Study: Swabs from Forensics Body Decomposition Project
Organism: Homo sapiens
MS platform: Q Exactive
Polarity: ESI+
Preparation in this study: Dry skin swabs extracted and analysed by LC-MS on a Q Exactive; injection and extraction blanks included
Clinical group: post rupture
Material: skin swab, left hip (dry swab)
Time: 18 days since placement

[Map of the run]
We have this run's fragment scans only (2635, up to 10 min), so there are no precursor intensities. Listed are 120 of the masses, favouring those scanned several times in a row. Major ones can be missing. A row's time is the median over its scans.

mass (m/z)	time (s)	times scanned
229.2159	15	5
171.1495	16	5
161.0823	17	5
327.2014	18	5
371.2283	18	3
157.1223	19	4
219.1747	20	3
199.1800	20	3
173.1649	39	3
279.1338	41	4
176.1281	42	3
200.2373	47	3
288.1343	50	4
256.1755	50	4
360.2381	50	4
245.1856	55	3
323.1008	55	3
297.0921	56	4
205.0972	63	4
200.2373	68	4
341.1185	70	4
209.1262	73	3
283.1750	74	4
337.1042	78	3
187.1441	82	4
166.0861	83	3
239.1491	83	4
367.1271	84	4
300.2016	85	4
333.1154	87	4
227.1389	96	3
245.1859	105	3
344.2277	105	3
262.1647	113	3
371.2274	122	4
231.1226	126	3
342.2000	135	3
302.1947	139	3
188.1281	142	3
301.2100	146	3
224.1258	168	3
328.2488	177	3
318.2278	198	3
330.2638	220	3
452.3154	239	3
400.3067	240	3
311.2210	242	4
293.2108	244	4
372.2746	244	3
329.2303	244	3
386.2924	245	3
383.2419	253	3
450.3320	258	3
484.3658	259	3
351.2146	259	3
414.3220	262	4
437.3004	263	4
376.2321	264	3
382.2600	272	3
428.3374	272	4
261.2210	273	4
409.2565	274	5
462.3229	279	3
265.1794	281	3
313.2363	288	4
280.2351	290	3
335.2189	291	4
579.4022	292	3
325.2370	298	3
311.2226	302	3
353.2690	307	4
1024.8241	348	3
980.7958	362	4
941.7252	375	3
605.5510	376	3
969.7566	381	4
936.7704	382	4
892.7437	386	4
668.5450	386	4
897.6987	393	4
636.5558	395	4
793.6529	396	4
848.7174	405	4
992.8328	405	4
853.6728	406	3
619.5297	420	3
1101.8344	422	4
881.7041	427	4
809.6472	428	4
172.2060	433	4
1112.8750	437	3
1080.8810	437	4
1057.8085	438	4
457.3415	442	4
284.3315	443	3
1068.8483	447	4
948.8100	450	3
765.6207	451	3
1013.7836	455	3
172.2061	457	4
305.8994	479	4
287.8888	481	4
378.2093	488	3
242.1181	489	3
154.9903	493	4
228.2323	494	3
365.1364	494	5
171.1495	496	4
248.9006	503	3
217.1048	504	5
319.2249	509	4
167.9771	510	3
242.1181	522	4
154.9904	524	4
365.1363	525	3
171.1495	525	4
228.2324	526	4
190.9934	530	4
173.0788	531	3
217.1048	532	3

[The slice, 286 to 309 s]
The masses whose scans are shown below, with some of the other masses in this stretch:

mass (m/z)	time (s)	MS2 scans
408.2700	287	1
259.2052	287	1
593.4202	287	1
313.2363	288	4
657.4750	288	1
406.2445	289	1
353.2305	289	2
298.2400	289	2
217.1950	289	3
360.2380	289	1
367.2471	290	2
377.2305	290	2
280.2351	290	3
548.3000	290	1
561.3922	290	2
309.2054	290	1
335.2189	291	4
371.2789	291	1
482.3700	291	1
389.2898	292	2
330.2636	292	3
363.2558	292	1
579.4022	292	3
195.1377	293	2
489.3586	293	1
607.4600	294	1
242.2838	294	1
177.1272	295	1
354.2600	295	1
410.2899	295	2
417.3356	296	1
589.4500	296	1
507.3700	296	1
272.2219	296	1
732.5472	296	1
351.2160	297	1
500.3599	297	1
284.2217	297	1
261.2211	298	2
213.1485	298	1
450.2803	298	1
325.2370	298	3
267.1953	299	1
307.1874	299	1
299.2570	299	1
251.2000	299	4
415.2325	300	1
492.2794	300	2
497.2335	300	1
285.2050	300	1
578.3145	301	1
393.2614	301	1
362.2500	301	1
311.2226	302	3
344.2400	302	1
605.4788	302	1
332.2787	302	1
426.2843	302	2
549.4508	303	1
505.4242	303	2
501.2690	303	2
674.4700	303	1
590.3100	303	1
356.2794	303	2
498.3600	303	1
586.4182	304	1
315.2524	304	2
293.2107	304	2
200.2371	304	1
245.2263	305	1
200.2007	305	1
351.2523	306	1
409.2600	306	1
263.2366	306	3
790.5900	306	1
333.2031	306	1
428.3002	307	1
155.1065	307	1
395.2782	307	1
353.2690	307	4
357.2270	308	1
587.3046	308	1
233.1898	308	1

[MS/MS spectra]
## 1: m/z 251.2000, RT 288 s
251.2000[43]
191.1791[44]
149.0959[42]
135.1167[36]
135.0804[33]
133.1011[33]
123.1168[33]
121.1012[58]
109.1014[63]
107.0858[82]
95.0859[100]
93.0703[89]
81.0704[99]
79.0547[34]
The ion is C16H27O2+.
Fragment ions: 251.2000 C16H27O2+ (precursor); 191.1791 C14H23+ (loss of C2H4O2); 149.0959 C10H13O+; 135.1167 C10H15+; 135.0804 C9H11O+; 133.1011 C10H13+; 123.1168 C9H15+; 109.1014 C8H13+; 107.0858 C8H11+; 95.0859 C7H11+; 93.0703 C7H9+; 81.0704 C6H9+; 79.0547 C6H7+

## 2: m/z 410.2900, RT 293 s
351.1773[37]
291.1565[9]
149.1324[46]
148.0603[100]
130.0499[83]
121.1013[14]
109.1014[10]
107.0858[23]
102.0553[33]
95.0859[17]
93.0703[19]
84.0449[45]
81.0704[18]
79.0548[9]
C23H40NO5+; most likely C23H39NO5 as [M+H]+. No structure assigned.
Fragment ions: 149.1324 C11H17+; 148.0603 C5H10NO4+; 130.0499 C5H8NO3+; 109.1014 C8H13+; 107.0858 C8H11+; 102.0553 C4H8NO2+; 95.0859 C7H11+; 93.0703 C7H9+; 84.0449 C4H6NO+; 81.0704 C6H9+; 79.0548 C6H7+

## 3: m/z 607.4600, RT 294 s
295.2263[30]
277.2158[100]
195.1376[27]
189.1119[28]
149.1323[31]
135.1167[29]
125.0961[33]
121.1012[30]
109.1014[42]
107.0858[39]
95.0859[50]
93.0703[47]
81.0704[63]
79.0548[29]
Low-mass fragments fit 149.1323 C11H17+, 135.1167 C10H15+, 125.0961 C8H13O+, 109.1014 C8H13+, 107.0858 C8H11+, 95.0859 C7H11+, 93.0703 C7H9+, 81.0704 C6H9+, 79.0548 C6H7+. Formula: undetermined. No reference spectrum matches.

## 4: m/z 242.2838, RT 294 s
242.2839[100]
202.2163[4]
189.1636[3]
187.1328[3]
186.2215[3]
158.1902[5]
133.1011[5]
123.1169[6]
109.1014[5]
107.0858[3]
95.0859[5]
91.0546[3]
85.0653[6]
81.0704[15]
The ion is C16H36N+.

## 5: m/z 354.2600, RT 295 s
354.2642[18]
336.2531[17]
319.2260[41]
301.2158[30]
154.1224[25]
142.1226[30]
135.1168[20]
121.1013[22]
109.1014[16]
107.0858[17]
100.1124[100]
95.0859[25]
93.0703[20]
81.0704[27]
Low-mass fragments fit 135.1168 C10H15+, 109.1014 C8H13+, 107.0858 C8H11+, 100.1124 C6H14N+, 95.0859 C7H11+, 93.0703 C7H9+, 81.0704 C6H9+. Tentative formulas, best first: C18H37NNaO4+, score 0.09. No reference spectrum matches.

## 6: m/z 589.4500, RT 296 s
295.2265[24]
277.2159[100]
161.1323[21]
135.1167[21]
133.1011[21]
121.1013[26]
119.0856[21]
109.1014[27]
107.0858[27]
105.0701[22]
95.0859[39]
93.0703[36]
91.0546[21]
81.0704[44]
Low-mass fragments fit 161.1323 C12H17+, 135.1167 C10H15+, 133.1011 C10H13+, 119.0856 C9H11+, 109.1014 C8H13+, 107.0858 C8H11+, 105.0701 C8H9+, 95.0859 C7H11+, 93.0703 C7H9+, 91.0546 C7H7+, 81.0704 C6H9+. Often a marker: 91.0546 (benzyl or tropylium); isomers are possible. Formula: undetermined. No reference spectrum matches.

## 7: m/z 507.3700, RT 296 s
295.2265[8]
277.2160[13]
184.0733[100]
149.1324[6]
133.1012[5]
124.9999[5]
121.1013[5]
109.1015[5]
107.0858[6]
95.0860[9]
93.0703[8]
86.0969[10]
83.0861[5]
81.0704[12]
Low-mass fragments fit 149.1324 C11H17+, 133.1012 C10H13+, 109.1015 C8H13+, 107.0858 C8H11+, 95.0860 C7H11+, 93.0703 C7H9+, 86.0969 C5H12N+, 81.0704 C6H9+. Formula: undetermined. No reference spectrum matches.

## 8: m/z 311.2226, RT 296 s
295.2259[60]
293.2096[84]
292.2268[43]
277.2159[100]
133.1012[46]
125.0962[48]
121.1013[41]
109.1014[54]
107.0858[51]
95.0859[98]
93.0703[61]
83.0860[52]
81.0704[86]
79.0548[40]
The ion is C18H31O4+.
Fragment ions: 133.1012 C10H13+; 125.0962 C8H13O+; 109.1014 C8H13+; 107.0858 C8H11+; 95.0859 C7H11+; 93.0703 C7H9+; 83.0860 C6H11+; 81.0704 C6H9+; 79.0548 C6H7+

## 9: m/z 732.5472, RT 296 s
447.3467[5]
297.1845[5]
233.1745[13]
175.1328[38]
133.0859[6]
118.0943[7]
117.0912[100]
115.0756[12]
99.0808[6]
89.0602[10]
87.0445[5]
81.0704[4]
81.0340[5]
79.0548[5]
Tentatively PPG (12), CC(O)COC(C)COC(C)COC(C)COC(C)COC(C)COC(C)COC(C)COC(C)COC(C)COC(C)COC(C)CO (C36H74O13, [M+NH4]+).
Fragment ions: 297.1845 C20H25O2+; 233.1745 C12H25O4+; 175.1328 C9H19O3+; 133.0859 C6H13O3+; 117.0912 C6H13O2+; 115.0756 C6H11O2+; 99.0808 C6H11O+; 89.0602 C4H9O2+; 87.0445 C4H7O2+; 81.0704 C6H9+; 81.0340 C5H5O+; 79.0548 C6H7+
Possible structures for C36H74O13 [M+NH4]+ (probability): PPG (12), CC(O)COC(C)COC(C)COC(C)COC(C)COC(C)COC(C)COC(C)COC(C)COC(C)COC(C)COC(C)CO, p=67%; OCCCOCCCOCCCOCCCOCCCOCCCOCCCOCCCOCCCOCCCOCCCOCCCO, p=5%; not listed, p=28%

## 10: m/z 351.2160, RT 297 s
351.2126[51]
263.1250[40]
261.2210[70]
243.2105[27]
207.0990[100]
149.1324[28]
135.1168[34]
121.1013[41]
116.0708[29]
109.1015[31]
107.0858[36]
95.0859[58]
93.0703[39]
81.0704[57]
Low-mass fragments fit 149.1324 C11H17+, 135.1168 C10H15+, 116.0708 C5H10NO2+, 109.1015 C8H13+, 107.0858 C8H11+, 95.0859 C7H11+, 93.0703 C7H9+, 81.0704 C6H9+. Formula: undetermined. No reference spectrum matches.

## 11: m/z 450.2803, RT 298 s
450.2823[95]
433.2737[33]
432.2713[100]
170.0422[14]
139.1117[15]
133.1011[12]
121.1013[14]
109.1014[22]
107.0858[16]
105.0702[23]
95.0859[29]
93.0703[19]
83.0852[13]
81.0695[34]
Precursor loses H2O to 432.2713. Low-mass fragments fit 133.1011 C10H13+, 109.1014 C8H13+, 107.0858 C8H11+, 105.0702 C8H9+, 95.0859 C7H11+, 93.0703 C7H9+, 83.0852 C6H11+, 81.0695 C6H9+. Formula: undetermined. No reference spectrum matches.

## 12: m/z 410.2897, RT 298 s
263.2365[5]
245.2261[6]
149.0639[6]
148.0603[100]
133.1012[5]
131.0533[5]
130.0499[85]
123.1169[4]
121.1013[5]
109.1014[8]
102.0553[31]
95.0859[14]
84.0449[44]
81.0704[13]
C23H40NO5+; most likely C23H39NO5 as [M+H]+. No structure assigned.
Fragment ions: 263.2365 C18H31O+; 245.2261 C18H29+; 148.0603 C5H10NO4+; 133.1012 C10H13+; 130.0499 C5H8NO3+; 123.1169 C9H15+; 109.1014 C8H13+; 102.0553 C4H8NO2+; 95.0859 C7H11+; 84.0449 C4H6NO+; 81.0704 C6H9+

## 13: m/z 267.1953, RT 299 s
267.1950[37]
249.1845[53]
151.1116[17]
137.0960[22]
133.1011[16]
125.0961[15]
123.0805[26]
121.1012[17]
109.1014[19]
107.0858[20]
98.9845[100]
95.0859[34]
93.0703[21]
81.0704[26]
The ion is C16H27O3+.
Fragment ions: 267.1950 C16H27O3+ (precursor); 249.1845 C16H25O2+ (loss of H2O); 151.1116 C10H15O+; 137.0960 C9H13O+; 133.1011 C10H13+; 125.0961 C8H13O+; 123.0805 C8H11O+; 109.1014 C8H13+; 107.0858 C8H11+; 95.0859 C7H11+; 93.0703 C7H9+; 81.0704 C6H9+

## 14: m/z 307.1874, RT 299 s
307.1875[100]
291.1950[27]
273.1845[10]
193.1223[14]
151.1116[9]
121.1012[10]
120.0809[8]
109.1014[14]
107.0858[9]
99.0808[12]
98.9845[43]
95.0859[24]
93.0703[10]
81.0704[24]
Low-mass fragments fit 109.1014 C8H13+, 107.0858 C8H11+, 99.0808 C6H11O+, 95.0859 C7H11+, 93.0703 C7H9+, 81.0704 C6H9+. Formula: undetermined. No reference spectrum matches.

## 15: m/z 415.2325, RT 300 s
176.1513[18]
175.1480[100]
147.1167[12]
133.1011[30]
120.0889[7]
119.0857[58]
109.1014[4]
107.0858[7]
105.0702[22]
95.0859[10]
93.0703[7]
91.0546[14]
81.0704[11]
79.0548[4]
C21H35O8+; most likely C21H34O8 as [M+H]+. No structure assigned.
Fragment ions: 175.1480 C13H19+; 147.1167 C11H15+; 133.1011 C10H13+; 119.0857 C9H11+; 109.1014 C8H13+; 107.0858 C8H11+; 105.0702 C8H9+; 95.0859 C7H11+; 93.0703 C7H9+; 91.0546 C7H7+; 81.0704 C6H9+; 79.0548 C6H7+
Possible structures for C21H34O8 [M+H]+ (probability): CC(=O)OC(C)C=CC1=C(C)CC(OC2OC(CO)C(O)C(O)C2O)CC1(C)C (in silico), p=11%; not listed, p=89%

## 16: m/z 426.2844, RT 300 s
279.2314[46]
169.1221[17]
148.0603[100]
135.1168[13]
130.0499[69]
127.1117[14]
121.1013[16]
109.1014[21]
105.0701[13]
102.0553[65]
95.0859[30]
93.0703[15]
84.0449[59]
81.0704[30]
C23H40NO6+; most likely C23H39NO6 as [M+H]+. No structure assigned.
Fragment ions: 279.2314 C18H31O2+; 169.1221 C10H17O2+; 148.0603 C5H10NO4+; 135.1168 C10H15+; 130.0499 C5H8NO3+; 127.1117 C8H15O+; 109.1014 C8H13+; 105.0701 C8H9+; 102.0553 C4H8NO2+; 95.0859 C7H11+; 93.0703 C7H9+; 84.0449 C4H6NO+; 81.0704 C6H9+

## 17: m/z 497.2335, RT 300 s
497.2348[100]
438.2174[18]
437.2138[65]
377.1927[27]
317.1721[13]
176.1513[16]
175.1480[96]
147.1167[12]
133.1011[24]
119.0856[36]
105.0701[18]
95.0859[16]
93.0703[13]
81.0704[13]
Precursor loses C2H4O2 to 437.2138, C6H12O6 to 317.1721. Low-mass fragments fit 147.1167 C11H15+, 133.1011 C10H13+, 119.0856 C9H11+, 105.0701 C8H9+, 95.0859 C7H11+, 93.0703 C7H9+, 81.0704 C6H9+. Formula: undetermined. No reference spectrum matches.

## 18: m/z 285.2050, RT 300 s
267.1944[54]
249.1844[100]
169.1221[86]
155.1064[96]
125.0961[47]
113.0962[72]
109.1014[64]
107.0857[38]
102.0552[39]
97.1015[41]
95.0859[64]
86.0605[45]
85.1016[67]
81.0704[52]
Precursor loses H2O to 267.1944, 2 H2O to 249.1844. Low-mass fragments fit 113.0962 C7H13O+, 109.1014 C8H13+, 107.0857 C8H11+, 97.1015 C7H13+, 95.0859 C7H11+, 85.1016 C6H13+, 81.0704 C6H9+. Formula: undetermined. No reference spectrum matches.

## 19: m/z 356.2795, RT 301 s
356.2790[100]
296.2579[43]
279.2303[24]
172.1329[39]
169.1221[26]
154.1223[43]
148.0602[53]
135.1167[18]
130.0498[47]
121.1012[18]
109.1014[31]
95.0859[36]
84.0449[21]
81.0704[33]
C20H38NO4+; most likely C20H37NO4 as [M+H]+. No structure assigned.
Fragment ions: 356.2790 C20H38NO4+ (precursor); 296.2579 C18H34NO2+ (loss of C2H4O2); 172.1329 C9H18NO2+; 169.1221 C10H17O2+; 154.1223 C9H16NO+; 148.0602 C5H10NO4+; 135.1167 C10H15+; 130.0498 C5H8NO3+; 109.1014 C8H13+; 95.0859 C7H11+; 84.0449 C4H6NO+; 81.0704 C6H9+
Possible structures for C20H37NO4 [M+H]+ (probability): CCCCCCCCCCCCC=CCNC(CCC(=O)O)C(=O)O (in silico), p=12%; not listed, p=88%

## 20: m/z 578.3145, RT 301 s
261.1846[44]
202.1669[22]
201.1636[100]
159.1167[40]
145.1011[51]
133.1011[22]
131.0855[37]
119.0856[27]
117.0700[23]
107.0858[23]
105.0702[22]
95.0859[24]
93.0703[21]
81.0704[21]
C27H48NO12+; most likely C27H44O12 as [M+NH4]+. No structure assigned.
Fragment ions: 261.1846 C17H25O2+; 201.1636 C15H21+; 159.1167 C12H15+; 145.1011 C11H13+; 133.1011 C10H13+; 131.0855 C10H11+; 119.0856 C9H11+; 117.0700 C9H9+; 107.0858 C8H11+; 105.0702 C8H9+; 95.0859 C7H11+; 93.0703 C7H9+; 81.0704 C6H9+

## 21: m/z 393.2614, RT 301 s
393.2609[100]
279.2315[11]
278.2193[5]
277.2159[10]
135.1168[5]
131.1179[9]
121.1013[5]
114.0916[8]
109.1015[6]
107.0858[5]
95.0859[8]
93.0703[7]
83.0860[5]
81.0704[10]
Low-mass fragments fit 135.1168 C10H15+, 131.1179 C6H15N2O+, 114.0916 C6H12NO+, 109.1015 C8H13+, 107.0858 C8H11+, 95.0859 C7H11+, 93.0703 C7H9+, 83.0860 C6H11+, 81.0704 C6H9+. Formula: undetermined. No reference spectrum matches.

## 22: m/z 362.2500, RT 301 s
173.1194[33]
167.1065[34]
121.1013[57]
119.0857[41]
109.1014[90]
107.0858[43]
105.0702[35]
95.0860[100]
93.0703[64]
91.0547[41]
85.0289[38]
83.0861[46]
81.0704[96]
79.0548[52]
Low-mass fragments fit 119.0857 C9H11+, 109.1014 C8H13+, 107.0858 C8H11+, 105.0702 C8H9+, 95.0860 C7H11+, 93.0703 C7H9+, 91.0547 C7H7+, 85.0289 C4H5O2+, 83.0861 C6H11+, 81.0704 C6H9+, 79.0548 C6H7+. Often a marker: 91.0547 (benzyl or tropylium); isomers are possible. Tentative formulas, best first: C22H36NOS+, score 0.19. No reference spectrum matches.

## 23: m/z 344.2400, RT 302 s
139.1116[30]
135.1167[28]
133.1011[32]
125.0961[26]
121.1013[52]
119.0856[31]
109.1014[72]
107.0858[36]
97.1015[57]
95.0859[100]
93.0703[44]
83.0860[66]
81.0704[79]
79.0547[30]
Low-mass fragments fit 135.1167 C10H15+, 133.1011 C10H13+, 125.0961 C8H13O+, 119.0856 C9H11+, 109.1014 C8H13+, 107.0858 C8H11+, 97.1015 C7H13+, 95.0859 C7H11+, 93.0703 C7H9+, 83.0860 C6H11+, 81.0704 C6H9+, 79.0547 C6H7+. Tentative formulas, best first: C22H34NS+, score 0.10. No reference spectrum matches.

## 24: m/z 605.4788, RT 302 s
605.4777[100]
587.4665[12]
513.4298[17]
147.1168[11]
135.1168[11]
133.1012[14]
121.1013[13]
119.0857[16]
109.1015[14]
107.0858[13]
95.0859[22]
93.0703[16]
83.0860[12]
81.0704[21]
Ion formula probably C37H65O6+.
Fragment ions: 605.4777 C37H65O6+ (precursor); 587.4665 C37H63O5+ (loss of H2O); 513.4298 C34H57O3+ (loss of C3H8O3); 147.1168 C11H15+; 135.1168 C10H15+; 133.1012 C10H13+; 119.0857 C9H11+; 109.1015 C8H13+; 107.0858 C8H11+; 95.0859 C7H11+; 93.0703 C7H9+; 83.0860 C6H11+; 81.0704 C6H9+

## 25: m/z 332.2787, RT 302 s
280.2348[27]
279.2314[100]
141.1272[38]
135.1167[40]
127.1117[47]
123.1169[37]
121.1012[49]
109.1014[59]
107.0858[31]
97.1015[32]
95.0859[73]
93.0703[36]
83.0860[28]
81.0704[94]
A weak lead: FA 18:1;O2, C18H34O4, [M+NH4]+.
Fragment ions: 279.2314 C18H31O2+ (loss of 2 H2O + NH3); 141.1272 C9H17O+; 135.1167 C10H15+; 127.1117 C8H15O+; 123.1169 C9H15+; 109.1014 C8H13+; 107.0858 C8H11+; 97.1015 C7H13+; 95.0859 C7H11+; 93.0703 C7H9+; 83.0860 C6H11+; 81.0704 C6H9+

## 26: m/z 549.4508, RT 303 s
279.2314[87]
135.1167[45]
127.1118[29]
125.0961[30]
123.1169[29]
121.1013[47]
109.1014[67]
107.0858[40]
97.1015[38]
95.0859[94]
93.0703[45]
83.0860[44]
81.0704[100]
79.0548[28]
Ion formula probably C34H61O5+.
Fragment ions: 279.2314 C18H31O2+; 135.1167 C10H15+; 127.1118 C8H15O+; 125.0961 C8H13O+; 123.1169 C9H15+; 109.1014 C8H13+; 107.0858 C8H11+; 97.1015 C7H13+; 95.0859 C7H11+; 93.0703 C7H9+; 83.0860 C6H11+; 81.0704 C6H9+; 79.0548 C6H7+

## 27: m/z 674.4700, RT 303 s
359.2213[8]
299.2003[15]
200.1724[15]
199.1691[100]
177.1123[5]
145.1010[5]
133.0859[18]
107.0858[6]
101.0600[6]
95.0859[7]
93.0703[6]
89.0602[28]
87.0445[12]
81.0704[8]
Low-mass fragments fit 145.1010 C11H13+, 133.0859 C6H13O3+, 107.0858 C8H11+, 101.0600 C5H9O2+, 95.0859 C7H11+, 93.0703 C7H9+, 89.0602 C4H9O2+, 87.0445 C4H7O2+, 81.0704 C6H9+. Often a marker: 133.0859 (polyethylene glycol unit), 89.0602 (polyethylene glycol unit); isomers are possible. Formula: undetermined. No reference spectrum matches.

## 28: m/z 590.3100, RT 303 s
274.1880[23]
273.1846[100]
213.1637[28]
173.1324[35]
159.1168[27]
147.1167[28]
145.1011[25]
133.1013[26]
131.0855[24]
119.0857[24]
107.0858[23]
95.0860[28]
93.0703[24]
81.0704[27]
Low-mass fragments fit 173.1324 C13H17+, 159.1168 C12H15+, 147.1167 C11H15+, 145.1011 C11H13+, 133.1013 C10H13+, 131.0855 C10H11+, 119.0857 C9H11+, 107.0858 C8H11+, 95.0860 C7H11+, 93.0703 C7H9+, 81.0704 C6H9+. Tentative formulas, best first: C35H44NO7+, score 0.43; C27H48N3O9S+, score 0.23. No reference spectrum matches.

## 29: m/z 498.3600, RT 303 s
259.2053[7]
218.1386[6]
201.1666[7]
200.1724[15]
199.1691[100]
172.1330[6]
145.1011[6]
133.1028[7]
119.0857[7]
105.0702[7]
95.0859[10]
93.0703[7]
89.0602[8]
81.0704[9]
Tentative formulas, best first: C28H52NO4S+, score 0.80. Under C28H52NO4S+: assigned ions: 259.2053 C18H27O+, 218.1386 C10H20NO4+, 201.1666 C12H25S+, 199.1691 C12H23O2+, 172.1330 C9H18NO2+, 145.1011 C11H13+, 119.0857 C9H11+, 105.0702 C8H9+, 95.0859 C7H11+, 93.0703 C7H9+, 81.0704 C6H9+. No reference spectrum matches.

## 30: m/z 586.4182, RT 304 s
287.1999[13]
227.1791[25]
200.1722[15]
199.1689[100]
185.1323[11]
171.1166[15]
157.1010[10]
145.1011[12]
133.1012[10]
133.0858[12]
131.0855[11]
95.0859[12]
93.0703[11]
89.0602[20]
[M+NH4]+ of C28H56O11, probably CCCCCCCCCC(=O)OCCOCCOCCOCCOCCOCCOCCOCCOCCO.
Fragment ions: 287.1999 C19H27O2+; 227.1791 C17H23+; 199.1689 C12H23O2+; 185.1323 C14H17+; 171.1166 C13H15+; 157.1010 C12H13+; 145.1011 C11H13+; 133.1012 C10H13+; 133.0858 C6H13O3+; 131.0855 C10H11+; 95.0859 C7H11+; 93.0703 C7H9+; 89.0602 C4H9O2+
Possible structures for C28H56O11 [M+NH4]+ (probability): CCCCCCCCCC(=O)OCCOCCOCCOCCOCCOCCOCCOCCOCCO, p=71%; not listed, p=29%

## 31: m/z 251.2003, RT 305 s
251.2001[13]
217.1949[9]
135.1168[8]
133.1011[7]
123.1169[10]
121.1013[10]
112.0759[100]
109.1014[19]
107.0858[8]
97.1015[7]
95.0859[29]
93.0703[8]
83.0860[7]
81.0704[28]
The ion is C16H27O2+. This scan alone may not settle the call. Much of the strong signal is not assigned to this ion.

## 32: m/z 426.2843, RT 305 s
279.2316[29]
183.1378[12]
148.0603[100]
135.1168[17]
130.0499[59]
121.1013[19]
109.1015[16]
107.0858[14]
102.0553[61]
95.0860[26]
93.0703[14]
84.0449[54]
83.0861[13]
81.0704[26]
C23H40NO6+; most likely C23H39NO6 as [M+H]+. No structure assigned.
Fragment ions: 279.2316 C18H31O2+; 183.1378 C11H19O2+; 148.0603 C5H10NO4+; 135.1168 C10H15+; 130.0499 C5H8NO3+; 109.1015 C8H13+; 107.0858 C8H11+; 102.0553 C4H8NO2+; 95.0860 C7H11+; 93.0703 C7H9+; 84.0449 C4H6NO+; 83.0861 C6H11+; 81.0704 C6H9+

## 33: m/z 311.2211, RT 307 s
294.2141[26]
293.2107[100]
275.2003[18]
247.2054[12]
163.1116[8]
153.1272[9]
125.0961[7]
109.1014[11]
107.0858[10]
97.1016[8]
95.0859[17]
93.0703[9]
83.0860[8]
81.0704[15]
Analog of FA 18:2;O; mass difference +13.9793, +O -H2. Formula C18H30O4, [M+H]+. The link is tentative.
Fragment ions: 293.2107 C18H29O3+ (loss of H2O); 275.2003 C18H27O2+ (loss of 2 H2O); 247.2054 C17H27O+ (loss of CH2O2 + H2O); 163.1116 C11H15O+; 153.1272 C10H17O+; 109.1014 C8H13+; 107.0858 C8H11+; 97.1016 C7H13+; 95.0859 C7H11+; 93.0703 C7H9+; 83.0860 C6H11+; 81.0704 C6H9+

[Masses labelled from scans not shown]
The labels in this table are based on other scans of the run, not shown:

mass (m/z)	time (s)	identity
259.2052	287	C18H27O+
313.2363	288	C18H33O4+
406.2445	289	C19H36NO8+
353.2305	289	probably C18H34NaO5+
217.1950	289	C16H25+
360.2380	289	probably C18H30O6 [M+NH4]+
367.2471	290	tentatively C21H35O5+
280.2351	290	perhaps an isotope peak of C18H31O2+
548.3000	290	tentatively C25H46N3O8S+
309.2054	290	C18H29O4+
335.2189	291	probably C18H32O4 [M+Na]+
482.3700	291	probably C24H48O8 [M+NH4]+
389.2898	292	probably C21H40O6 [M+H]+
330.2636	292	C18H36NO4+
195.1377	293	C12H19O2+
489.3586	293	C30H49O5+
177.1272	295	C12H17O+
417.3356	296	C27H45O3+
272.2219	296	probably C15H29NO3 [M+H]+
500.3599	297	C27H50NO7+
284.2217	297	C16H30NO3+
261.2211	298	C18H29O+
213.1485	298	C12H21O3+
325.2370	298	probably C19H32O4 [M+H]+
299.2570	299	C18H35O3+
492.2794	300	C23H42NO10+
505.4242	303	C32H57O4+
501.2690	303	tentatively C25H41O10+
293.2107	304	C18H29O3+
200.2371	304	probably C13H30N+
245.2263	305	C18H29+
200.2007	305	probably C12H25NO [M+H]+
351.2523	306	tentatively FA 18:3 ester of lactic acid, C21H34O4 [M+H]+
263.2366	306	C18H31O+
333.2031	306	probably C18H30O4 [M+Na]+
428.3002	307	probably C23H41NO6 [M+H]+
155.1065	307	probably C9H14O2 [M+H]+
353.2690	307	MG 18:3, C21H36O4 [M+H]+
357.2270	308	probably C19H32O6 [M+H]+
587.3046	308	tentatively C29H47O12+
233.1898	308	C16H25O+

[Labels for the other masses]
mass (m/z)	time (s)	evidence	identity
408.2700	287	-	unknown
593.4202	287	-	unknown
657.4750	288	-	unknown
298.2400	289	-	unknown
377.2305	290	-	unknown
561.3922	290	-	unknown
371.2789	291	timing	probably [M+H-H2O]+ of the molecule that gives 389.2898 (C21H40O6)
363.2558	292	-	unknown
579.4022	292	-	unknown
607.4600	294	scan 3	unknown
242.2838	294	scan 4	probably C16H36N+
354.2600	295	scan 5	unknown
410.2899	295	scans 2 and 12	probably C23H39NO5 [M+H]+
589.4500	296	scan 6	unknown
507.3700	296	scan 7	unknown
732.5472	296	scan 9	tentatively PPG (12), C36H74O13 [M+NH4]+, usually a lab contaminant
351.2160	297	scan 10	unknown
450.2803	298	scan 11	unknown
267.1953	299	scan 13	C16H27O3+
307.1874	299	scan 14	unknown
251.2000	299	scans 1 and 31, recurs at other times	C16H27O2+ (perhaps background, or a peak's tail)
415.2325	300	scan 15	probably C21H34O8 [M+H]+
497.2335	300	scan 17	unknown
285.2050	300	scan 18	unknown
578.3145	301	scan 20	probably C27H44O12 [M+NH4]+
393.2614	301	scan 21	unknown
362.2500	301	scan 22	unknown
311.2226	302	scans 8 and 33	probably C18H30O4 [M+H]+
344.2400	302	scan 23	unknown
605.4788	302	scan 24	tentatively C37H65O6+
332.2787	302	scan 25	tentatively FA 18:1;O2, C18H34O4 [M+NH4]+
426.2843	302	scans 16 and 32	probably C23H39NO6 [M+H]+
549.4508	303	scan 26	tentatively C34H61O5+
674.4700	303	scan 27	unknown
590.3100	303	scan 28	unknown
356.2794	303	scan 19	probably C20H37NO4 [M+H]+
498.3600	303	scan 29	unknown
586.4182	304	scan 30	likely CCCCCCCCCC(=O)OCCOCCOCCOCCOCCOCCOCCOCCOCCO, C28H56O11 [M+NH4]+, usually a lab contaminant
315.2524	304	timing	probably [M+H]+ of the molecule that gives 332.2787 (tentatively FA 18:1;O2)
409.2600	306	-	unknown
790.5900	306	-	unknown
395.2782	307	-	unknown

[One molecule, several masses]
- At 292 s, 2 masses probably come from one molecule, C21H40O6: 389.2898 [M+H]+ and 371.2789 [M+H-H2O]+.
- At 302 s, 2 masses probably come from one molecule, tentatively FA 18:1;O2 (C18H34O4): 332.2787 [M+NH4]+ and 315.2524 [M+H]+.